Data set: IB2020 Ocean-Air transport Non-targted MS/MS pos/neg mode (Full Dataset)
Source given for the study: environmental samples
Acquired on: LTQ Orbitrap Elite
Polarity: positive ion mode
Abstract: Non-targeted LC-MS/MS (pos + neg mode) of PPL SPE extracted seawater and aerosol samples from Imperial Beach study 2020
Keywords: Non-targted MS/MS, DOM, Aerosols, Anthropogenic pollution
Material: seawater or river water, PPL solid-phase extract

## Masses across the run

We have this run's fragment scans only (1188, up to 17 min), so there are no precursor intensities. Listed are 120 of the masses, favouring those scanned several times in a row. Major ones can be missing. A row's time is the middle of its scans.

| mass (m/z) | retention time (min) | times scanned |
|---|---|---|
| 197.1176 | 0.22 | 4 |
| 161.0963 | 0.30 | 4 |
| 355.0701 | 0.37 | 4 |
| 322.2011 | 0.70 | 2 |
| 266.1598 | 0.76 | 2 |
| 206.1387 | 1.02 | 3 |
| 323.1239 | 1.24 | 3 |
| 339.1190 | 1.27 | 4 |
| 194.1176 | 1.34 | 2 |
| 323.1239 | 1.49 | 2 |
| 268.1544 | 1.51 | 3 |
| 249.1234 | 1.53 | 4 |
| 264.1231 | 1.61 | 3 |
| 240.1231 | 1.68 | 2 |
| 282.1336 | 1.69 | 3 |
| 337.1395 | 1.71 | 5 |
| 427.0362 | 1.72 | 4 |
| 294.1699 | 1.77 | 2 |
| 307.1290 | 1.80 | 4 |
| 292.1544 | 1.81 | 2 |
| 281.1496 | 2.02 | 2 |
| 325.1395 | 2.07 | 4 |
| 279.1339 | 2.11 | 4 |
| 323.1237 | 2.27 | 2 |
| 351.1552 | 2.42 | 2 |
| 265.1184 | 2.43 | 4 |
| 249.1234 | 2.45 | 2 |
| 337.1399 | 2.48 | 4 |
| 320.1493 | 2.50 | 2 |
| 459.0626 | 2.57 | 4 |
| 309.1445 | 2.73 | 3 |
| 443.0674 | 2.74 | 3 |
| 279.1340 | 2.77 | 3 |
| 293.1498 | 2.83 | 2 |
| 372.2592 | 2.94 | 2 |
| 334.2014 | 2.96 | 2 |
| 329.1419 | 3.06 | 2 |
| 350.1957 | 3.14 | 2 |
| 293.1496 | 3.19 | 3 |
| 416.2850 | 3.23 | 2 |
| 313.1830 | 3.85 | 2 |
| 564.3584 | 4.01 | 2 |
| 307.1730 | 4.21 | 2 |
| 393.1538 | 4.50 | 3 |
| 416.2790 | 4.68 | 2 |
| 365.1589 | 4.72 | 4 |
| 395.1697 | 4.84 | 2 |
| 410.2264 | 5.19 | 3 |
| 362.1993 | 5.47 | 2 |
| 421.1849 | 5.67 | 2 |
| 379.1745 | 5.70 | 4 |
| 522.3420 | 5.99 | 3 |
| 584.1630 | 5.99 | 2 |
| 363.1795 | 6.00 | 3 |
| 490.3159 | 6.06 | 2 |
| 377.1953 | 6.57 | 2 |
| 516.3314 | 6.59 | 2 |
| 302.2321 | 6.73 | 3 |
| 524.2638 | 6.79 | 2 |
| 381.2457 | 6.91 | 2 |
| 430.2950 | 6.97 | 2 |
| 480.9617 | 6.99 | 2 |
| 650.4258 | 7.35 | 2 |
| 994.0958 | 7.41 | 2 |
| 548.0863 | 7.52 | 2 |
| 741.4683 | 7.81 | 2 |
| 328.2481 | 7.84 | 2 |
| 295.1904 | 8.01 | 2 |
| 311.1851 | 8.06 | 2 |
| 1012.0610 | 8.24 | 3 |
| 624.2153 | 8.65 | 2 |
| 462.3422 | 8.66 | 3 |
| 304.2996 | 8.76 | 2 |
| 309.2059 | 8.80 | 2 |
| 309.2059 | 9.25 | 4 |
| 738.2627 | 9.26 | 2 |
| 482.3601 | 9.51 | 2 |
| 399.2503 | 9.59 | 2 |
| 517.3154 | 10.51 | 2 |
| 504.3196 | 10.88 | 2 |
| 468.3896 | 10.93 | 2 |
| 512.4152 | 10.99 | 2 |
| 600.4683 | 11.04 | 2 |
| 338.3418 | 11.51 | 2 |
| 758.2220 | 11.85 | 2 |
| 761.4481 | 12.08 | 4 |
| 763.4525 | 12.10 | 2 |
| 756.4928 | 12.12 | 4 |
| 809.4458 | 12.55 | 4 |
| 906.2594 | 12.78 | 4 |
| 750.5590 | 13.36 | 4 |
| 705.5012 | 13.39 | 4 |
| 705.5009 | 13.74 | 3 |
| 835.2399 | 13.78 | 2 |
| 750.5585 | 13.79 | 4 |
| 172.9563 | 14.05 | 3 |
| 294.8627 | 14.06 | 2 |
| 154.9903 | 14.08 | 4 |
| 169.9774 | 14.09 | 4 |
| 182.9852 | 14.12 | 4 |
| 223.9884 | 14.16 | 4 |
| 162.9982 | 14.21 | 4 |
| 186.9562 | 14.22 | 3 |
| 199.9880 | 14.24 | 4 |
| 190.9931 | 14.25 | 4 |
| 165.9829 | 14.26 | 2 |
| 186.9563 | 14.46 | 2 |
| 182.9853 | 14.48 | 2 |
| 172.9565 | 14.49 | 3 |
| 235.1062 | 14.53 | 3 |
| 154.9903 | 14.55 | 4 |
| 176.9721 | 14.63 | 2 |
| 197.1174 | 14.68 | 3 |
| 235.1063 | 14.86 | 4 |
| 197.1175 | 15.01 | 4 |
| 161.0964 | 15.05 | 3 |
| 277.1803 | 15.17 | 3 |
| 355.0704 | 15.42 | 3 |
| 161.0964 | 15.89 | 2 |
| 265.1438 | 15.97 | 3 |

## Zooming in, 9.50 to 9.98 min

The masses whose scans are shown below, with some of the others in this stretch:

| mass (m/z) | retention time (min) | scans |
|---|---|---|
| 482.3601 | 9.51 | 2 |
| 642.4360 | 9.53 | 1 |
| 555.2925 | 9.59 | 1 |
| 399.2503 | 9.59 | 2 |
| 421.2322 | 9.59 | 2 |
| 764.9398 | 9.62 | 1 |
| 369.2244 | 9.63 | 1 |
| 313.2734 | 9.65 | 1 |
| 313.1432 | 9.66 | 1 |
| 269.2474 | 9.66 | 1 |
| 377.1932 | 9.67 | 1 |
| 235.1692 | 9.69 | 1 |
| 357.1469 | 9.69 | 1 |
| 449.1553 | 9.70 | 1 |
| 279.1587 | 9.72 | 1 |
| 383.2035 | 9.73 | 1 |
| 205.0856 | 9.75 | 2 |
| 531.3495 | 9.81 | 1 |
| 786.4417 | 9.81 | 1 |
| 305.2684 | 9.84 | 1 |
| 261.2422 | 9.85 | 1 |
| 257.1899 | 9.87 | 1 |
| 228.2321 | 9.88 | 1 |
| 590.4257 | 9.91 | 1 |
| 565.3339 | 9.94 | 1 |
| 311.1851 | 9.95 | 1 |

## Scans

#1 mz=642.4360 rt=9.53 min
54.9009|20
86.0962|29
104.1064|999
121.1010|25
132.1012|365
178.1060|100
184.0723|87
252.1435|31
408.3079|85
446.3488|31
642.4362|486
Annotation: Assigned product ions: 132.1012 C6H14NO2+, 104.1064 C5H14NO+. Best ion formula, uncertain: C38H60NO7+.
Candidates for C38H59NO7 [M+H]+, with the chance of each:
0.14 CCC=CCC=CCC=CCC=CCC=CCC=CCC=CCC=CCCC(=O)OCC(O)COC(OCC[N+](C)(C)C)C(=O)[O-] (in silico)
0.86 other

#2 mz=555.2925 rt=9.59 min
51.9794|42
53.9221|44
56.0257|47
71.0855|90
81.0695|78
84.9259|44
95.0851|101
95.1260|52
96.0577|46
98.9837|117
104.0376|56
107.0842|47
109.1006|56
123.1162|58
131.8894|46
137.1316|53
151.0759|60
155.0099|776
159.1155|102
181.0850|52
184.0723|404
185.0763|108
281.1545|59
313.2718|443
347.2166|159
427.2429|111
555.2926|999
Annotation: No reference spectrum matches. No confident formula. Low-mass fragments fit 123.1162 C9H15+, 109.1006 C8H13+, 95.0851 C7H11+, 81.0695 C6H9+, 71.0855 C5H11+.

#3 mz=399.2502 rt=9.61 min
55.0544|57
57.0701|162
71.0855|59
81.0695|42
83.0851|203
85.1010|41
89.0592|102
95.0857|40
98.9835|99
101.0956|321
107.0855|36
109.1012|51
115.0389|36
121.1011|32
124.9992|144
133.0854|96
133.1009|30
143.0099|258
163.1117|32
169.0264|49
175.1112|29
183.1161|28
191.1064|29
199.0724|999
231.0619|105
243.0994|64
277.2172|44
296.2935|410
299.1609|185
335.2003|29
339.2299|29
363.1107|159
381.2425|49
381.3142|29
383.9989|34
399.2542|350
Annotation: Likely Tri(butoxyethyl)phosphate, CCCCOCCOP(=O)(OCCOCCCC)OCCOCCCC (C18H39O7P, [M+H]+). Class: Organic phosphoric acids and derivatives.
Candidates for C18H39O7P [M+H]+, with the chance of each:
0.88 Tri(butoxyethyl)phosphate, CCCCOCCOP(=O)(OCCOCCCC)OCCOCCCC
0.12 other

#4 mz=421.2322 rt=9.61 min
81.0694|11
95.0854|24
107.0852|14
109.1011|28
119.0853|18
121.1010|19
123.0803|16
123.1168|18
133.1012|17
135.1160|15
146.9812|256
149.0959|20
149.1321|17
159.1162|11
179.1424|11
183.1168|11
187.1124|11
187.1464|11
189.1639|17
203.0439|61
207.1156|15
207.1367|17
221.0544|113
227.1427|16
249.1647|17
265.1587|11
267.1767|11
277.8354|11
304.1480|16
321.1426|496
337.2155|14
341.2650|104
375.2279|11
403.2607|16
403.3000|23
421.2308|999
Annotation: Elutes with scan 3, and together they fit one molecule, C18H39O7P, as [M+H]+ there and [M+Na]+ here. Fragments: 341.2650 C18H38NaO4+, 321.1426 C12H27NaO6P+, 221.0544 C6H15NaO5P+, 203.0439 C6H13NaO4P+, 146.9812 C2H5NaO4P+, 109.1011 C8H13+. Tentatively Tri(butoxyethyl)phosphate, CCCCOCCOP(=O)(OCCOCCCC)OCCOCCCC (C18H39O7P, [M+Na]+). Class: Organic phosphoric acids and derivatives.
Candidates for C18H39O7P [M+Na]+, with the chance of each:
0.61 Tri(butoxyethyl)phosphate, CCCCOCCOP(=O)(OCCOCCCC)OCCOCCCC
0.10 tris(6-hydroxyhexyl) phosphate, O=P(OCCCCCCO)(OCCCCCCO)OCCCCCCO
0.06 tris[2-(2-methylpropoxy)ethyl] phosphate, CC(C)COCCOP(=O)(OCCOCC(C)C)OCCOCC(C)C
0.23 other

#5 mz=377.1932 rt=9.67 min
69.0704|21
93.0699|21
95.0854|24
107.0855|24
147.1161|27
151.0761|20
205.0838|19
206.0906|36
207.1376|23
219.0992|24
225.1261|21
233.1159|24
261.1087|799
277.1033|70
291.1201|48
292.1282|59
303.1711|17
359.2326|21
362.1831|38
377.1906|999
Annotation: Fragments: 291.1201 C14H20NaO5+, 277.1033 C13H18NaO5+, 261.1087 C13H18NaO4+. Best ion formula, uncertain: C19H30NaO6+.

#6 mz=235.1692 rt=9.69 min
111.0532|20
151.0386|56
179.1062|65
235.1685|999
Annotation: C15H23O2+; most likely C15H22O2 as [M+H]+. No structure assigned.

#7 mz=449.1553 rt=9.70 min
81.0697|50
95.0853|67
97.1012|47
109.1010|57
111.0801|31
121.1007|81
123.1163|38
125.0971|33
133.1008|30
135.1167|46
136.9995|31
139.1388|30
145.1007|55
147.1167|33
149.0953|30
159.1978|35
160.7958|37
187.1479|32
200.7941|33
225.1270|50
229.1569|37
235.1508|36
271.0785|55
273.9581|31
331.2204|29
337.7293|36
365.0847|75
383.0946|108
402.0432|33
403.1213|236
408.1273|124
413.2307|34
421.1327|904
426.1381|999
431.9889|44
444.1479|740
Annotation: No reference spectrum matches. No confident formula. Low-mass fragments fit 145.1007 C11H13+, 121.1007 C9H13+, 109.1010 C8H13+, 95.0853 C7H11+, 81.0697 C6H9+.

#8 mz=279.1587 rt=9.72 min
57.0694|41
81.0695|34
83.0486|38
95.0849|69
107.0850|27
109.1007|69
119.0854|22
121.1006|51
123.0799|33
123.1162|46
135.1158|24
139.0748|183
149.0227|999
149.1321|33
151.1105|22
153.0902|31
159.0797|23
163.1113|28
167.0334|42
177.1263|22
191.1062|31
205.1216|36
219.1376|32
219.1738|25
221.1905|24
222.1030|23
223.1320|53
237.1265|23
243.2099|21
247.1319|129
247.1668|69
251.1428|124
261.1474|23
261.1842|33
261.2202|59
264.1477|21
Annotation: Assigned ions: 149.0227 C8H5O3+, 139.0748 C8H11O2+. C16H23O4+; most likely C16H22O4 as [M+H]+. No structure assigned. Class: Benzene and substituted derivatives.

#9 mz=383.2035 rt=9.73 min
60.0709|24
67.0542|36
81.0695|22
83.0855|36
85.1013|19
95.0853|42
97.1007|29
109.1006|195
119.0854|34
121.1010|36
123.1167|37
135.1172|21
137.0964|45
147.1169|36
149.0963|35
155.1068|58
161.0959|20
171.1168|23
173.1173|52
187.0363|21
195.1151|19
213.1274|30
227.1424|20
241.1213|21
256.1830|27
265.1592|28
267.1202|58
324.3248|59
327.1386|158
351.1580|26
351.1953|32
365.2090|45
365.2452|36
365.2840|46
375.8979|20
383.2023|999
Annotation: Tentatively Tributyl citrate, CCCCOC(=O)CC(O)(CC(=O)OCCCC)C(=O)OCCCC (C18H32O7, [M+Na]+). Class: Carboxylic acids and derivatives. This scan alone may not settle the call.
Candidates for C18H32O7 [M+Na]+, with the chance of each:
0.67 Tributyl citrate, CCCCOC(=O)CC(O)(CC(=O)OCCCC)C(=O)OCCCC
0.09 tris(2-methylpropyl) 2-hydroxypropane-1,2,3-tricarboxylate, CC(C)COC(=O)CC(O)(CC(=O)OCC(C)C)C(=O)OCC(C)C
0.04 dibutyl 2-(1-butylperoxyethenyl)-2-hydroxybutanedioate, C=C(OOCCCC)C(O)(CC(=O)OCCCC)C(=O)OCCCC
0.20 other

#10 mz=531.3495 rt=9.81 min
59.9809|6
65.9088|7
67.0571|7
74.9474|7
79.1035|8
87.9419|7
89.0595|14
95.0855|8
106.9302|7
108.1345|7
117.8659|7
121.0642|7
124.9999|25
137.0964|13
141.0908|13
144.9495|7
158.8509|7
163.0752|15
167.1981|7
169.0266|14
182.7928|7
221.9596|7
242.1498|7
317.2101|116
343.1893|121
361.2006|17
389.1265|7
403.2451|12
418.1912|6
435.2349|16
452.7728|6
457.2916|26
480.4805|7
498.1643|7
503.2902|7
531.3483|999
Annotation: Best ion formula, uncertain: C26H52NaO9+. Another ion of the same compound would help confirm this.

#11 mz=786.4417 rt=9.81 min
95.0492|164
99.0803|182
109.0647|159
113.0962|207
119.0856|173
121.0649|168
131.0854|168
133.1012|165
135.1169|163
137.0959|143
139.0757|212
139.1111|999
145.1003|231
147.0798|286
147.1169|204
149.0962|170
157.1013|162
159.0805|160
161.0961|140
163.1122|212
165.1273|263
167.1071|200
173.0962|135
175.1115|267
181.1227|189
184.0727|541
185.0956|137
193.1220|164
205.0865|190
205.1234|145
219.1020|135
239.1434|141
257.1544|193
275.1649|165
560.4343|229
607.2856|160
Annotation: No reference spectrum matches. No confident formula. Low-mass fragments fit 165.1273 C11H17O+, 145.1003 C11H13+, 139.1111 C9H15O+, 119.0856 C9H11+, 99.0803 C6H11O+.

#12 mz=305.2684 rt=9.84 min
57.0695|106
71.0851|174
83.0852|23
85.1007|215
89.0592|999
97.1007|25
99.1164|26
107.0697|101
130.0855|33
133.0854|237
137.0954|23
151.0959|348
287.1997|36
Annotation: [M+H]+ of C17H36O4; probably 2-[2-(2-undecoxyethoxy)ethoxy]ethanol, CCCCCCCCCCCOCCOCCOCCO or a near isomer. Class: Organooxygen compounds.

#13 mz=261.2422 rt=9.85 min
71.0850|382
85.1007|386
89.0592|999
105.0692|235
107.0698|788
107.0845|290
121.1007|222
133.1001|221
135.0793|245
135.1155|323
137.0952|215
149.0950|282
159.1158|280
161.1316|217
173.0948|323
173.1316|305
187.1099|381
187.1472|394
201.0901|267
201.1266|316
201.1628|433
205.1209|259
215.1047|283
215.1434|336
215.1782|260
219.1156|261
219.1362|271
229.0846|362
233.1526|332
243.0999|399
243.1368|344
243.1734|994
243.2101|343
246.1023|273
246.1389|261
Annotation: Composition C15H33O3+; not identified further. This scan alone may not settle the call.

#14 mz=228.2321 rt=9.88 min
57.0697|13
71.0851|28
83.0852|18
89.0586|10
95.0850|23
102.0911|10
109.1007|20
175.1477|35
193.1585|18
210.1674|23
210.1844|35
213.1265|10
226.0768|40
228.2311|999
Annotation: Composition C14H30NO+; not identified further. This scan alone may not settle the call.

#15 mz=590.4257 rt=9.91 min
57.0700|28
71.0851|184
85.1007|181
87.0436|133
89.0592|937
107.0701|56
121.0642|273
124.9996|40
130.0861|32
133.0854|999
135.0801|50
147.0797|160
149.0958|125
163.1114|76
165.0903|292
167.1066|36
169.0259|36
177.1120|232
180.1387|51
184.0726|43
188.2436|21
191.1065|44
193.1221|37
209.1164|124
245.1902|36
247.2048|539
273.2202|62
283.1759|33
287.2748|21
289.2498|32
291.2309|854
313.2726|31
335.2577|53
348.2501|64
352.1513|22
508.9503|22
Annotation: Peaks explained: 291.2309 C19H31O2+, 247.2048 C17H27O+, 165.0903 C10H13O2+, 121.0642 C8H9O+, 85.1007 C6H13+, 71.0851 C5H11+. Tentatively CCCCCCCCCc1ccc(OCCOCCOCCOCCOCCOCCOCCOCCO)cc1 or a related isomer (C31H56O9, [M+NH4]+). Class: Phenol ethers.
Candidates for C31H56O9 [M+NH4]+, with the chance of each:
0.30 CCCCCCCCCc1ccc(OCCOCCOCCOCCOCCOCCOCCOCCO)cc1
0.20 CCCCCCC(C)(C)c1ccc(OCCOCCOCCOCCOCCOCCOCCOCCO)cc1
0.50 other

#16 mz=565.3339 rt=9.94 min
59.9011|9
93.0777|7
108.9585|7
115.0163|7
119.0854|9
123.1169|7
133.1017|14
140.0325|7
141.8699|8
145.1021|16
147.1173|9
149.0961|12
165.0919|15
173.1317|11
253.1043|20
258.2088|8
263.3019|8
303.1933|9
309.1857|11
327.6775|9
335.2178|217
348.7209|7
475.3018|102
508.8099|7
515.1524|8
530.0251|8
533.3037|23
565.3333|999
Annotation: C29H50NaO9+; most likely C29H50O9 as [M+Na]+. No structure assigned. This scan alone may not settle the call.

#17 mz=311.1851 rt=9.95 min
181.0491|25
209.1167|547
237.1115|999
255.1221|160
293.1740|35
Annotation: Assigned product ions: 255.1221 C13H19O5+, 237.1115 C13H17O4+, 209.1167 C12H17O3+. C17H27O5+; most likely C17H26O5 as [M+H]+. No structure assigned.

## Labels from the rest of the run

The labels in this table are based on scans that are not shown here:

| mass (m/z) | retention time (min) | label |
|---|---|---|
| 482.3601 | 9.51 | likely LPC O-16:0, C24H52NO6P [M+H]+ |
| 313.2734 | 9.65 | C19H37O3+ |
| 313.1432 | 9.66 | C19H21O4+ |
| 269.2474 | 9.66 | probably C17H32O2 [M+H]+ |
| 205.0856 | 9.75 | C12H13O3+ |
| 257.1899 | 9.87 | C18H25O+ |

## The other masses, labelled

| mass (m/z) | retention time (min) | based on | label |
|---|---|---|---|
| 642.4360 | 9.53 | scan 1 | tentatively C38H60NO7+ |
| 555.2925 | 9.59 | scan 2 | unlabelled |
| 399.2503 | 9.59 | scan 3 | likely Tri(butoxyethyl)phosphate, C18H39O7P [M+H]+, usually a lab contaminant |
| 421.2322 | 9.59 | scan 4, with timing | probably [M+Na]+ of the molecule that gives 399.2503 (likely Tri(butoxyethyl)phosphate), usually a lab contaminant |
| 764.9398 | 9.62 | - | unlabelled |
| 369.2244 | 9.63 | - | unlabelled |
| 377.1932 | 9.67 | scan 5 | tentatively C19H30NaO6+ |
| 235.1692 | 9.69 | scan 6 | probably C15H22O2 [M+H]+ |
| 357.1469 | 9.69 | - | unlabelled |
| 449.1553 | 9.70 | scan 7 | unlabelled |
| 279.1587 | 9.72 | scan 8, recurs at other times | probably C16H22O4 [M+H]+ (perhaps background, or a peak's tail) |
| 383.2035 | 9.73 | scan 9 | tentatively Tributyl citrate, C18H32O7 [M+Na]+, usually a lab contaminant |
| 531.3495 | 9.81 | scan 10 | tentatively C26H52NaO9+ |
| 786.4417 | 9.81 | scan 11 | unlabelled |
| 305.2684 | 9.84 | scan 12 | likely 2-[2-(2-undecoxyethoxy)ethoxy]ethanol or an isomer, C17H36O4 [M+H]+, usually a lab contaminant |
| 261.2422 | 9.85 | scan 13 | probably C15H33O3+ |
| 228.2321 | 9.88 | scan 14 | probably C14H30NO+ |
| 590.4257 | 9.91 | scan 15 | tentatively CCCCCCCCCc1ccc(OCCOCCOCCOCCOCCOCCOCCOCCO)cc1 or an isomer, C31H56O9 [M+NH4]+, usually a lab contaminant |
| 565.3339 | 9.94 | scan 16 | probably C29H50O9 [M+Na]+ |
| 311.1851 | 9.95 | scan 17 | probably C17H26O5 [M+H]+ |

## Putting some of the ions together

- At 9.59 min, 2 masses probably come from one molecule, likely Tri(butoxyethyl)phosphate (C18H39O7P), usually a lab contaminant: 399.2503 [M+H]+ and 421.2322 [M+Na]+.